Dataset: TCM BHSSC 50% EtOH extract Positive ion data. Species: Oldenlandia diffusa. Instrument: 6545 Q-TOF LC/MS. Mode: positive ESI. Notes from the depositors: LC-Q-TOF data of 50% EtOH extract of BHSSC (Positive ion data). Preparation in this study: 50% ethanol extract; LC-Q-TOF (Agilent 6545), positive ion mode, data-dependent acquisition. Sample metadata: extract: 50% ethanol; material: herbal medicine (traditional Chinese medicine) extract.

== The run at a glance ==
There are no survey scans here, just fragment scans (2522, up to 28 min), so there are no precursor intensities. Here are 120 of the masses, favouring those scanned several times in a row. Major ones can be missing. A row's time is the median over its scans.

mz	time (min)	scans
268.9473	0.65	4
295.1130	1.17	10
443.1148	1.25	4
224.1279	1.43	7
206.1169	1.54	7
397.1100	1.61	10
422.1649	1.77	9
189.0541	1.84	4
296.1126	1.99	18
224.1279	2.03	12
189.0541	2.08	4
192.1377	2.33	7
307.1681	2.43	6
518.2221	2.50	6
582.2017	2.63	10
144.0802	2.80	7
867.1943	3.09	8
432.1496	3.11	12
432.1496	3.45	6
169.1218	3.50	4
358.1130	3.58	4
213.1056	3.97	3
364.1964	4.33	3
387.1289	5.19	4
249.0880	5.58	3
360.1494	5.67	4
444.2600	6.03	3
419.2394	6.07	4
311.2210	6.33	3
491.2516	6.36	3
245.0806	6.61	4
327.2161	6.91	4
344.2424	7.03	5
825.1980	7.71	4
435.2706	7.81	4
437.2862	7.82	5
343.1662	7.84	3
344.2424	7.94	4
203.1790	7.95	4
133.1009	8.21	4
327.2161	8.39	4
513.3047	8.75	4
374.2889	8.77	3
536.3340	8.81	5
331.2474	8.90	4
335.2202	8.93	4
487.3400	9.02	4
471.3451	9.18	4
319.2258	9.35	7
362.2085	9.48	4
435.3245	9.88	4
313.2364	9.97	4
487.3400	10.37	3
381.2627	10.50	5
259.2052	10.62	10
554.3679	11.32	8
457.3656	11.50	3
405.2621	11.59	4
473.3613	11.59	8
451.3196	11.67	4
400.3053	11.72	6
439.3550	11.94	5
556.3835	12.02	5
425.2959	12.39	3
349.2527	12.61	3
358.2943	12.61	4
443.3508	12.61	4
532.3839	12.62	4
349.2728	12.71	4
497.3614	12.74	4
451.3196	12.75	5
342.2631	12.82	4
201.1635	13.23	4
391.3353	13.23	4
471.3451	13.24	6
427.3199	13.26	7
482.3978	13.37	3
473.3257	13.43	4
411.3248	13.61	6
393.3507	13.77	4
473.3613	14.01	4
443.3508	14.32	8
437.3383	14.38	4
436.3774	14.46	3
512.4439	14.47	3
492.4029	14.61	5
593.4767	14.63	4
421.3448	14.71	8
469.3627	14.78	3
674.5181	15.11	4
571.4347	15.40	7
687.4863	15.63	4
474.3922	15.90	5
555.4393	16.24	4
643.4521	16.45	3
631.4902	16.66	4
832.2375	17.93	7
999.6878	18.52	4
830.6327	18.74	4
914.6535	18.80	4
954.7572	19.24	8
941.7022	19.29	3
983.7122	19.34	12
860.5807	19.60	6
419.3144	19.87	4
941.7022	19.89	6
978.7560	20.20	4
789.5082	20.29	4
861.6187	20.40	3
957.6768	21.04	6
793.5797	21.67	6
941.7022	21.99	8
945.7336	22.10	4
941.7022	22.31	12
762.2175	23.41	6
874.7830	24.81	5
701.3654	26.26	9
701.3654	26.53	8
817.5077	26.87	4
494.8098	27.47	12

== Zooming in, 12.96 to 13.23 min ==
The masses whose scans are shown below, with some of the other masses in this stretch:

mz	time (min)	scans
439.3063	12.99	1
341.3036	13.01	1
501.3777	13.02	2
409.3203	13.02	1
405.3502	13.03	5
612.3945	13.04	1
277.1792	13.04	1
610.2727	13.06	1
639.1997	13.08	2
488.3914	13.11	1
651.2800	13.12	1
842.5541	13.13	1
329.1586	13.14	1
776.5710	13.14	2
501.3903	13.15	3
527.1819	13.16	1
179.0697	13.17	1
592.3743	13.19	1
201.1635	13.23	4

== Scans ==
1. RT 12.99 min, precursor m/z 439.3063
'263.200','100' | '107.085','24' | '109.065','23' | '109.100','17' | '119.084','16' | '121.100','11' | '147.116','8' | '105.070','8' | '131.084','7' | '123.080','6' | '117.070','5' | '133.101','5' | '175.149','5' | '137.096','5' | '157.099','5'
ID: Ion C25H43O6+, likely [M+H]+ of C25H42O6; structure open. Confidence 0.77.
Annotated peaks:
- 105.070 C8H9+
- 107.085 C8H11+
- 109.065 C7H9O+
- 109.100 C8H13+
- 117.070 C9H9+
- 119.084 C9H11+
- 123.080 C8H11O+
- 131.084 C10H11+
- 137.096 C9H13O+
- 147.116 C11H15+
- 175.149 C13H19+
- 263.200 C17H27O2+
Ranked candidates for C25H42O6 [M+H]+:
- Herboxidiene, COC(C(C)O)C(C)C1OC1(C)CC(C)C=CC=C(C)C1OC(CC(=O)O)CCC1C: 38%
- COC(C(C)O)C(C)C(O)C(C)=CC(C)C=CC=C(C)C1OC(CC(=O)O)CCC1C: 4%
- COC1C(C)OC(C)(CC(C)C=CC=C(C)C2OC(CC(=O)O)CCC2C)C(O)C1C: 3%
- other: 55%

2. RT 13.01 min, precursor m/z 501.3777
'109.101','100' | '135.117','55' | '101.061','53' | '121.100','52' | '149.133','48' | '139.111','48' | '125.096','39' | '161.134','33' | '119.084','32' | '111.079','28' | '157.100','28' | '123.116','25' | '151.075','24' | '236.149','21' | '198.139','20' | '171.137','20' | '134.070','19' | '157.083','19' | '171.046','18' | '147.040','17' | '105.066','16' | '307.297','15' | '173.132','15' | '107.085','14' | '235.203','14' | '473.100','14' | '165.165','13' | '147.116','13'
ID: Small ions: 173.132 C13H17+, 149.133 C11H17+, 135.117 C10H15+, 123.116 C9H15+, 109.101 C8H13+.

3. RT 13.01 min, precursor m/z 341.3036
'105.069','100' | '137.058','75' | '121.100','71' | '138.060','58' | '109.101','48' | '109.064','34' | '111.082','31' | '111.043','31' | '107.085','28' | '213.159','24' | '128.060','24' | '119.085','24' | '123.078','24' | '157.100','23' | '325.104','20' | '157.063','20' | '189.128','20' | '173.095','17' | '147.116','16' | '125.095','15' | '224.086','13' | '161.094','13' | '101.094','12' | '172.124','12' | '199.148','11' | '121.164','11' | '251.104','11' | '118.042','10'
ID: Candidate ion formulas, none certain: C21H41O3+ 0.56. Under C21H41O3+: fragment formulas: 147.116 C11H15+, 125.095 C8H13O+, 119.085 C9H11+, 111.043 C6H7O2+, 109.101 C8H13+, 109.064 C7H9O+, 107.085 C8H11+, 105.069 C8H9+.

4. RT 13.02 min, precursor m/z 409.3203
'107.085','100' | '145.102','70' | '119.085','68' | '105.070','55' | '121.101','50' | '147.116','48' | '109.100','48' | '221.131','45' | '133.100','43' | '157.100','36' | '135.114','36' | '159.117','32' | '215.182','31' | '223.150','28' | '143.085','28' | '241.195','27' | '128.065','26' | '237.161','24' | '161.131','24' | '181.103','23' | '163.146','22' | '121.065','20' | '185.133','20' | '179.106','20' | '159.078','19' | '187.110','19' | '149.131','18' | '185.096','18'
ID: Candidate ion formulas, none certain: C27H41N2O+ 0.35. Small ions: 159.117 C12H15+, 145.102 C11H13+, 143.085 C11H11+, 119.085 C9H11+, 105.070 C8H9+.

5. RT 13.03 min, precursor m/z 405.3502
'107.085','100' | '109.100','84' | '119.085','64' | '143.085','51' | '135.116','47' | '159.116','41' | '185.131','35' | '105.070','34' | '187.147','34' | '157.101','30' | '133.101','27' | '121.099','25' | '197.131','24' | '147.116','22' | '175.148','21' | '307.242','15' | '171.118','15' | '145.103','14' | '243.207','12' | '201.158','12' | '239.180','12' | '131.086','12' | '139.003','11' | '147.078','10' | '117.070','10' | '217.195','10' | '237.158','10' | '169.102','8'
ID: Candidate ion formulas, none certain: C30H45+ 0.52. Under C30H45+: peaks explained: 307.242 C23H31+, 239.180 C18H23+, 217.195 C16H25+, 197.131 C15H17+, 187.147 C14H19+, 185.131 C14H17+, 175.148 C13H19+, 159.116 C12H15+, 157.101 C12H13+, 147.116 C11H15+, 143.085 C11H11+, 135.116 C10H15+, 131.086 C10H11+, 119.085 C9H11+, 117.070 C9H9+, 109.100 C8H13+, 107.085 C8H11+, 105.070 C8H9+.

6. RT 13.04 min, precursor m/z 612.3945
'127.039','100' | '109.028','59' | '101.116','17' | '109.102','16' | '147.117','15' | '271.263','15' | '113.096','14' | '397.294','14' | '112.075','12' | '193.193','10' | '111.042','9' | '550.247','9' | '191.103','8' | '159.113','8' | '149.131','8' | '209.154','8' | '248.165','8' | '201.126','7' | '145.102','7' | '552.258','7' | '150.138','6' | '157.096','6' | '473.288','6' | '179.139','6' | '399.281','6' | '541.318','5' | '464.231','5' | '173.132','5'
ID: Small ions: 147.117 C11H15+, 145.102 C11H13+, 109.102 C8H13+.

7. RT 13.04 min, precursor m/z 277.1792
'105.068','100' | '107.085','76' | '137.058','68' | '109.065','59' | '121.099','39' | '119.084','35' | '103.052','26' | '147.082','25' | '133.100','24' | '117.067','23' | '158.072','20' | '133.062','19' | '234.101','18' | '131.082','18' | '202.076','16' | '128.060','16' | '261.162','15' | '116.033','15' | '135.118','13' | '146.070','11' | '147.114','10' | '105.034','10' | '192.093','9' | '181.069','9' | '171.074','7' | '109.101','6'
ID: Ion C17H25O3+, likely [M+H]+ of C17H24O3; structure open. Confidence 0.81.
Annotated peaks:
- 103.052 C8H7+
- 105.034 C7H5O+
- 105.068 C8H9+
- 107.085 C8H11+
- 109.065 C7H9O+
- 109.101 C8H13+
- 119.084 C9H11+
- 137.058 C8H9O2+

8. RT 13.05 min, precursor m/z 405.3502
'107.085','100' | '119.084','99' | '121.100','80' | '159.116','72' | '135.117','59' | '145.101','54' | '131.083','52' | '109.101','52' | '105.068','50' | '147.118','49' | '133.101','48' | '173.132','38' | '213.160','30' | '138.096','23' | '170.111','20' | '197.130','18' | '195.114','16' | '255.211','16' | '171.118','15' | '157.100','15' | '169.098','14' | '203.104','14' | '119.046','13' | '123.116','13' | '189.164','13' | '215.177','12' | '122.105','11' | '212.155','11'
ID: Candidate ion formulas, none certain: C30H45+ 0.65. Under C30H45+: peaks explained: 255.211 C19H27+, 215.177 C16H23+, 197.130 C15H17+, 189.164 C14H21+, 173.132 C13H17+, 159.116 C12H15+, 157.100 C12H13+, 147.118 C11H15+, 145.101 C11H13+, 135.117 C10H15+, 123.116 C9H15+, 119.084 C9H11+, 109.101 C8H13+, 107.085 C8H11+, 105.068 C8H9+.

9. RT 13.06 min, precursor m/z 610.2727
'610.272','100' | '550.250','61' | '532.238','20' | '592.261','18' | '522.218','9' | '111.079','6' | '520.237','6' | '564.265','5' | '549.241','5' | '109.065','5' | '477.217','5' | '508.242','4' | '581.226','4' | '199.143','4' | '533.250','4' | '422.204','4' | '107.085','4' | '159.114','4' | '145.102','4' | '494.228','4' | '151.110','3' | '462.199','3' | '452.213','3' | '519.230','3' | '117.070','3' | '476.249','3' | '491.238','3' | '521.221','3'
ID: Candidate ion formulas, none certain: C32H40N3O9+ 0.30. Neutral losses: H2O to 592.261, C2H4O2 to 550.250. Small ions: 145.102 C11H13+, 117.070 C9H9+, 107.085 C8H11+.

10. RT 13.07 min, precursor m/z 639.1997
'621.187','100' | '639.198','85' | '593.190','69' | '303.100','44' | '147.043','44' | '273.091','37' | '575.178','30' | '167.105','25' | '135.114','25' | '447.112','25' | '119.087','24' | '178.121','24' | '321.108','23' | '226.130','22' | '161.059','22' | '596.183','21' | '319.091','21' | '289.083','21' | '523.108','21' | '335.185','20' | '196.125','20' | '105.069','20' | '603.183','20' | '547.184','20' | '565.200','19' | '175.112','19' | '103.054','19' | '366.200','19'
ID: Candidate ion formulas, none certain: C32H35N2O10S+ 0.19. Neutral losses: H2O to 621.187, CH2O2 to 593.190, CH2O2 + H2O to 575.178, C2H2O3 to 565.200. Small ions: 105.069 C8H9+, 103.054 C8H7+.

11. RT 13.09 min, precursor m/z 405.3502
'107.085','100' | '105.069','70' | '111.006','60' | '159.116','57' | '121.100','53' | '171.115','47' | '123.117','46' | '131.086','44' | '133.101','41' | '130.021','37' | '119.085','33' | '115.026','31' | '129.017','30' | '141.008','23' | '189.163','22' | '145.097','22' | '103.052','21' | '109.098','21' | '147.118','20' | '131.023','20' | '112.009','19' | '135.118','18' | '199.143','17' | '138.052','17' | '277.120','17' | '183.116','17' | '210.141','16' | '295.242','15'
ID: Ion formula probably C30H45+. This ion alone may not settle the call. Confidence 0.56.
Annotated peaks:
- 105.069 C8H9+
- 107.085 C8H11+
- 119.085 C9H11+
- 123.117 C9H15+
- 131.086 C10H11+
- 159.116 C12H15+
- 171.115 C13H15+
- 183.116 C14H15+
- 189.163 C14H21+
- 295.242 C22H31+

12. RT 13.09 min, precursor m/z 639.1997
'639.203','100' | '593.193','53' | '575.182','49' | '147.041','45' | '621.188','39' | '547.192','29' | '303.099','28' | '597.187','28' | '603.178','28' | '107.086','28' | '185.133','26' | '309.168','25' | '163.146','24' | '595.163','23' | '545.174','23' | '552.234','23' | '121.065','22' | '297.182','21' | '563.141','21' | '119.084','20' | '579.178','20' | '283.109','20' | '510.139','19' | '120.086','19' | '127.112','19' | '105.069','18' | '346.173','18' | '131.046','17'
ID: Neutral losses: H2O to 621.188, C2H2O to 597.187, CH2O2 to 593.193, CH2O2 + H2O to 575.182. Small ions: 107.086 C8H11+, 105.069 C8H9+.

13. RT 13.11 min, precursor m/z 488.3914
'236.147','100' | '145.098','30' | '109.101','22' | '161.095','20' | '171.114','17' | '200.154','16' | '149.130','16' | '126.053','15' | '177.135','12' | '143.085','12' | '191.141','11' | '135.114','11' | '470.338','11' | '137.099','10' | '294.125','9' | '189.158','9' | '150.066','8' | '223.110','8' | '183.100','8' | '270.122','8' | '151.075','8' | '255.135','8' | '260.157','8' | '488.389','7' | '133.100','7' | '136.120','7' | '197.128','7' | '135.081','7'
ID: Lipid: LDGTS 17:0 (C27H53NO6, [M+H]+).
Annotated peaks:
- 109.101 C8H13+
- 126.053 C6H8NO2+
- 135.081 C9H11O+
- 143.085 C11H11+
- 151.075 C9H11O2+
- 161.095 C11H13O+
- 183.100 C10H15O3+
- 191.141 C13H19O+
- 236.147 C10H22NO5+
- 488.389 C27H54NO6+ (precursor)

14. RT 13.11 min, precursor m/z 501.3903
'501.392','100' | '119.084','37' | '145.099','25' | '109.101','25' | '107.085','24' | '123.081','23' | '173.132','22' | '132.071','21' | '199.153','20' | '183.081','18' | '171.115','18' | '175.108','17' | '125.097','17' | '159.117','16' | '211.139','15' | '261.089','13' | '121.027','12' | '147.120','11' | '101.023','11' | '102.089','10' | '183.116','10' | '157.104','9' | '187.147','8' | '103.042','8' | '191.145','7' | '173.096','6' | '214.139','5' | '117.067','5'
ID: Small ions: 173.132 C13H17+, 159.117 C12H15+, 125.097 C8H13O+, 109.101 C8H13+, 101.023 C4H5O3+.

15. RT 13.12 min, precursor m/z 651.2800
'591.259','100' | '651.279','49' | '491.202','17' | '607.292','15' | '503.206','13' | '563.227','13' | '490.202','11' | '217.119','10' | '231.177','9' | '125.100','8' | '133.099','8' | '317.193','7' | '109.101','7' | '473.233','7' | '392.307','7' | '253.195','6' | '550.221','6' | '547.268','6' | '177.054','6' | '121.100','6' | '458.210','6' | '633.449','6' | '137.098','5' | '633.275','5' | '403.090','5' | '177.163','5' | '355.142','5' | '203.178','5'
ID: Neutral losses: CO2 to 607.292, C2H4O2 to 591.259. Small ions: 109.101 C8H13+.

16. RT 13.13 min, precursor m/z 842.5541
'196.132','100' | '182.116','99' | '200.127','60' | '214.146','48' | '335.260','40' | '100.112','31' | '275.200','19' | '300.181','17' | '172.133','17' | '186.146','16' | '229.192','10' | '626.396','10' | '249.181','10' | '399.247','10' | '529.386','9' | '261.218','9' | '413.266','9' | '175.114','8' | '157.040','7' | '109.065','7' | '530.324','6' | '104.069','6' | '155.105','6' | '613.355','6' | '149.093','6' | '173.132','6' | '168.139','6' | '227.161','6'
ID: Small ions: 173.132 C13H17+, 104.069 C4H10NO2+, 100.112 C6H14N+.

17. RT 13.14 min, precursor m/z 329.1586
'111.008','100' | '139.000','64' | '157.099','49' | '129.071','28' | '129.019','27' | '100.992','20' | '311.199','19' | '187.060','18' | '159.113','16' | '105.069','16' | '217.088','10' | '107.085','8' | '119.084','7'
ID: Small ions: 111.008 C5H3O3+, 105.069 C8H9+.

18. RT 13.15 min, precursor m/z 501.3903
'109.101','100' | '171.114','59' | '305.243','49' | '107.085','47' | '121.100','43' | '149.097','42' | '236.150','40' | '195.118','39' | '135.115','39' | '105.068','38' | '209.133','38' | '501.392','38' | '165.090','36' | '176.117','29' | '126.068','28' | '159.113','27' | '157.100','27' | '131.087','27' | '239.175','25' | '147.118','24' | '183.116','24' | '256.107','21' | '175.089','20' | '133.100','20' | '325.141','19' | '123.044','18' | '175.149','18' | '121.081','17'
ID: Small ions: 109.101 C8H13+, 107.085 C8H11+.

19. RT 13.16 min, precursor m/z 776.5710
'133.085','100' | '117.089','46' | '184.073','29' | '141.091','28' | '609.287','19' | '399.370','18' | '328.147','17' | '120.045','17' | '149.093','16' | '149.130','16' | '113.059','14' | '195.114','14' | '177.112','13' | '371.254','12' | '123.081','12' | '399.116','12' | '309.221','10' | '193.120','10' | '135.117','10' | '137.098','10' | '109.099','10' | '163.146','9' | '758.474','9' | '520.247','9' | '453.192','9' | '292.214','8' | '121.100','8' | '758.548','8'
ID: Small ions: 135.117 C10H15+, 123.081 C8H11O+.

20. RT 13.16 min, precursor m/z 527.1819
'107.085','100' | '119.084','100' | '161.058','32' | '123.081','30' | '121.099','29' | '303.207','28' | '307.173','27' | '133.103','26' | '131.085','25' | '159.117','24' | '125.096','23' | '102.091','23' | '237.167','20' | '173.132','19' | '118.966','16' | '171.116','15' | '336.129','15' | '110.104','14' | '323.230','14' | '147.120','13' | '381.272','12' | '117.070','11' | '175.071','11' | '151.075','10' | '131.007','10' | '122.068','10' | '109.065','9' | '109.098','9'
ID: Ion formula probably C30H32KO6+. This ion alone may not settle the call. Confidence 0.50.
Annotated peaks:
- 107.085 C8H11+
- 109.065 C7H9O+
- 117.070 C9H9+
- 119.084 C9H11+
- 123.081 C8H11O+
- 125.096 C8H13O+
- 131.085 C10H11+
- 151.075 C9H11O2+
- 159.117 C12H15+
- 161.058 C10H9O2+
- 171.116 C13H15+
- 173.132 C13H17+
- 303.207 C23H27+

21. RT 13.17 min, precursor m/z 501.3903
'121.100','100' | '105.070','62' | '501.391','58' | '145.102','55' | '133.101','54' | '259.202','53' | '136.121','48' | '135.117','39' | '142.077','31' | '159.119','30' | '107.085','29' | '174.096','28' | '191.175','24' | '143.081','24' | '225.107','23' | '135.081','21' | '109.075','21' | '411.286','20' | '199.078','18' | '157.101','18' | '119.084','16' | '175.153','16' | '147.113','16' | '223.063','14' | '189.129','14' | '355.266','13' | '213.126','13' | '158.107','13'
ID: Small ions: 157.101 C12H13+, 135.117 C10H15+, 135.081 C9H11O+, 105.070 C8H9+.

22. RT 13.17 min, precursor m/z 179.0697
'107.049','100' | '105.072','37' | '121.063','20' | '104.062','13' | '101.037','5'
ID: Ion C10H11O3+, likely [M+H]+ of C10H10O3; structure open. Confidence 0.89.
Annotated peaks:
- 101.037 C8H5+ (loss of C2H6O3)
- 107.049 C7H7O+ (loss of C3H4O2)
- 121.063 C8H9O+ (loss of C2H2O2)

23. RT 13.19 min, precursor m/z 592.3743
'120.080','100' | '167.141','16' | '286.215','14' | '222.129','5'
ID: Tentatively Beauverolide C, CCCCCCC(C)C1CC(=O)NC(Cc2ccccc2)C(=O)NC(Cc2ccccc2)C(=O)NC(C(C)CC)C(=O)O1 or a related isomer (C35H49N3O5, [M+H]+). Confidence 0.52.
Annotated peaks:
- 120.080 C8H10N+
- 167.141 C11H19O+
- 286.215 C19H28NO+
Ranked candidates for C35H49N3O5 [M+H]+:
- Beauverolide C, CCCCCCC(C)C1CC(=O)NC(Cc2ccccc2)C(=O)NC(Cc2ccccc2)C(=O)NC(C(C)CC)C(=O)O1: 35%
- other: 65%

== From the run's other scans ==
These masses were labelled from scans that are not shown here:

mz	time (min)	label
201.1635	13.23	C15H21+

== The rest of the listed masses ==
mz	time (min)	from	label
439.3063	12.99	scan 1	probably C25H42O6 [M+H]+
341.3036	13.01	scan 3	unknown
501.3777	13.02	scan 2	unknown
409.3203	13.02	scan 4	unknown
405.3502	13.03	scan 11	tentatively C30H45+
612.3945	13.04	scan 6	unknown
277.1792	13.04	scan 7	probably C17H24O3 [M+H]+
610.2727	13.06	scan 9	unknown
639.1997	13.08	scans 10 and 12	unknown
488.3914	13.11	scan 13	LDGTS 17:0, C27H53NO6 [M+H]+
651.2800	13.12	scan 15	unknown
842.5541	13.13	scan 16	unknown
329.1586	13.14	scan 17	unknown
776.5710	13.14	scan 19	unknown
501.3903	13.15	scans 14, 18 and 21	unknown
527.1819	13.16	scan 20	tentatively C30H32KO6+
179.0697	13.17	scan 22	probably C10H10O3 [M+H]+
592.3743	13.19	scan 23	tentatively Beauverolide C or an isomer, C35H49N3O5 [M+H]+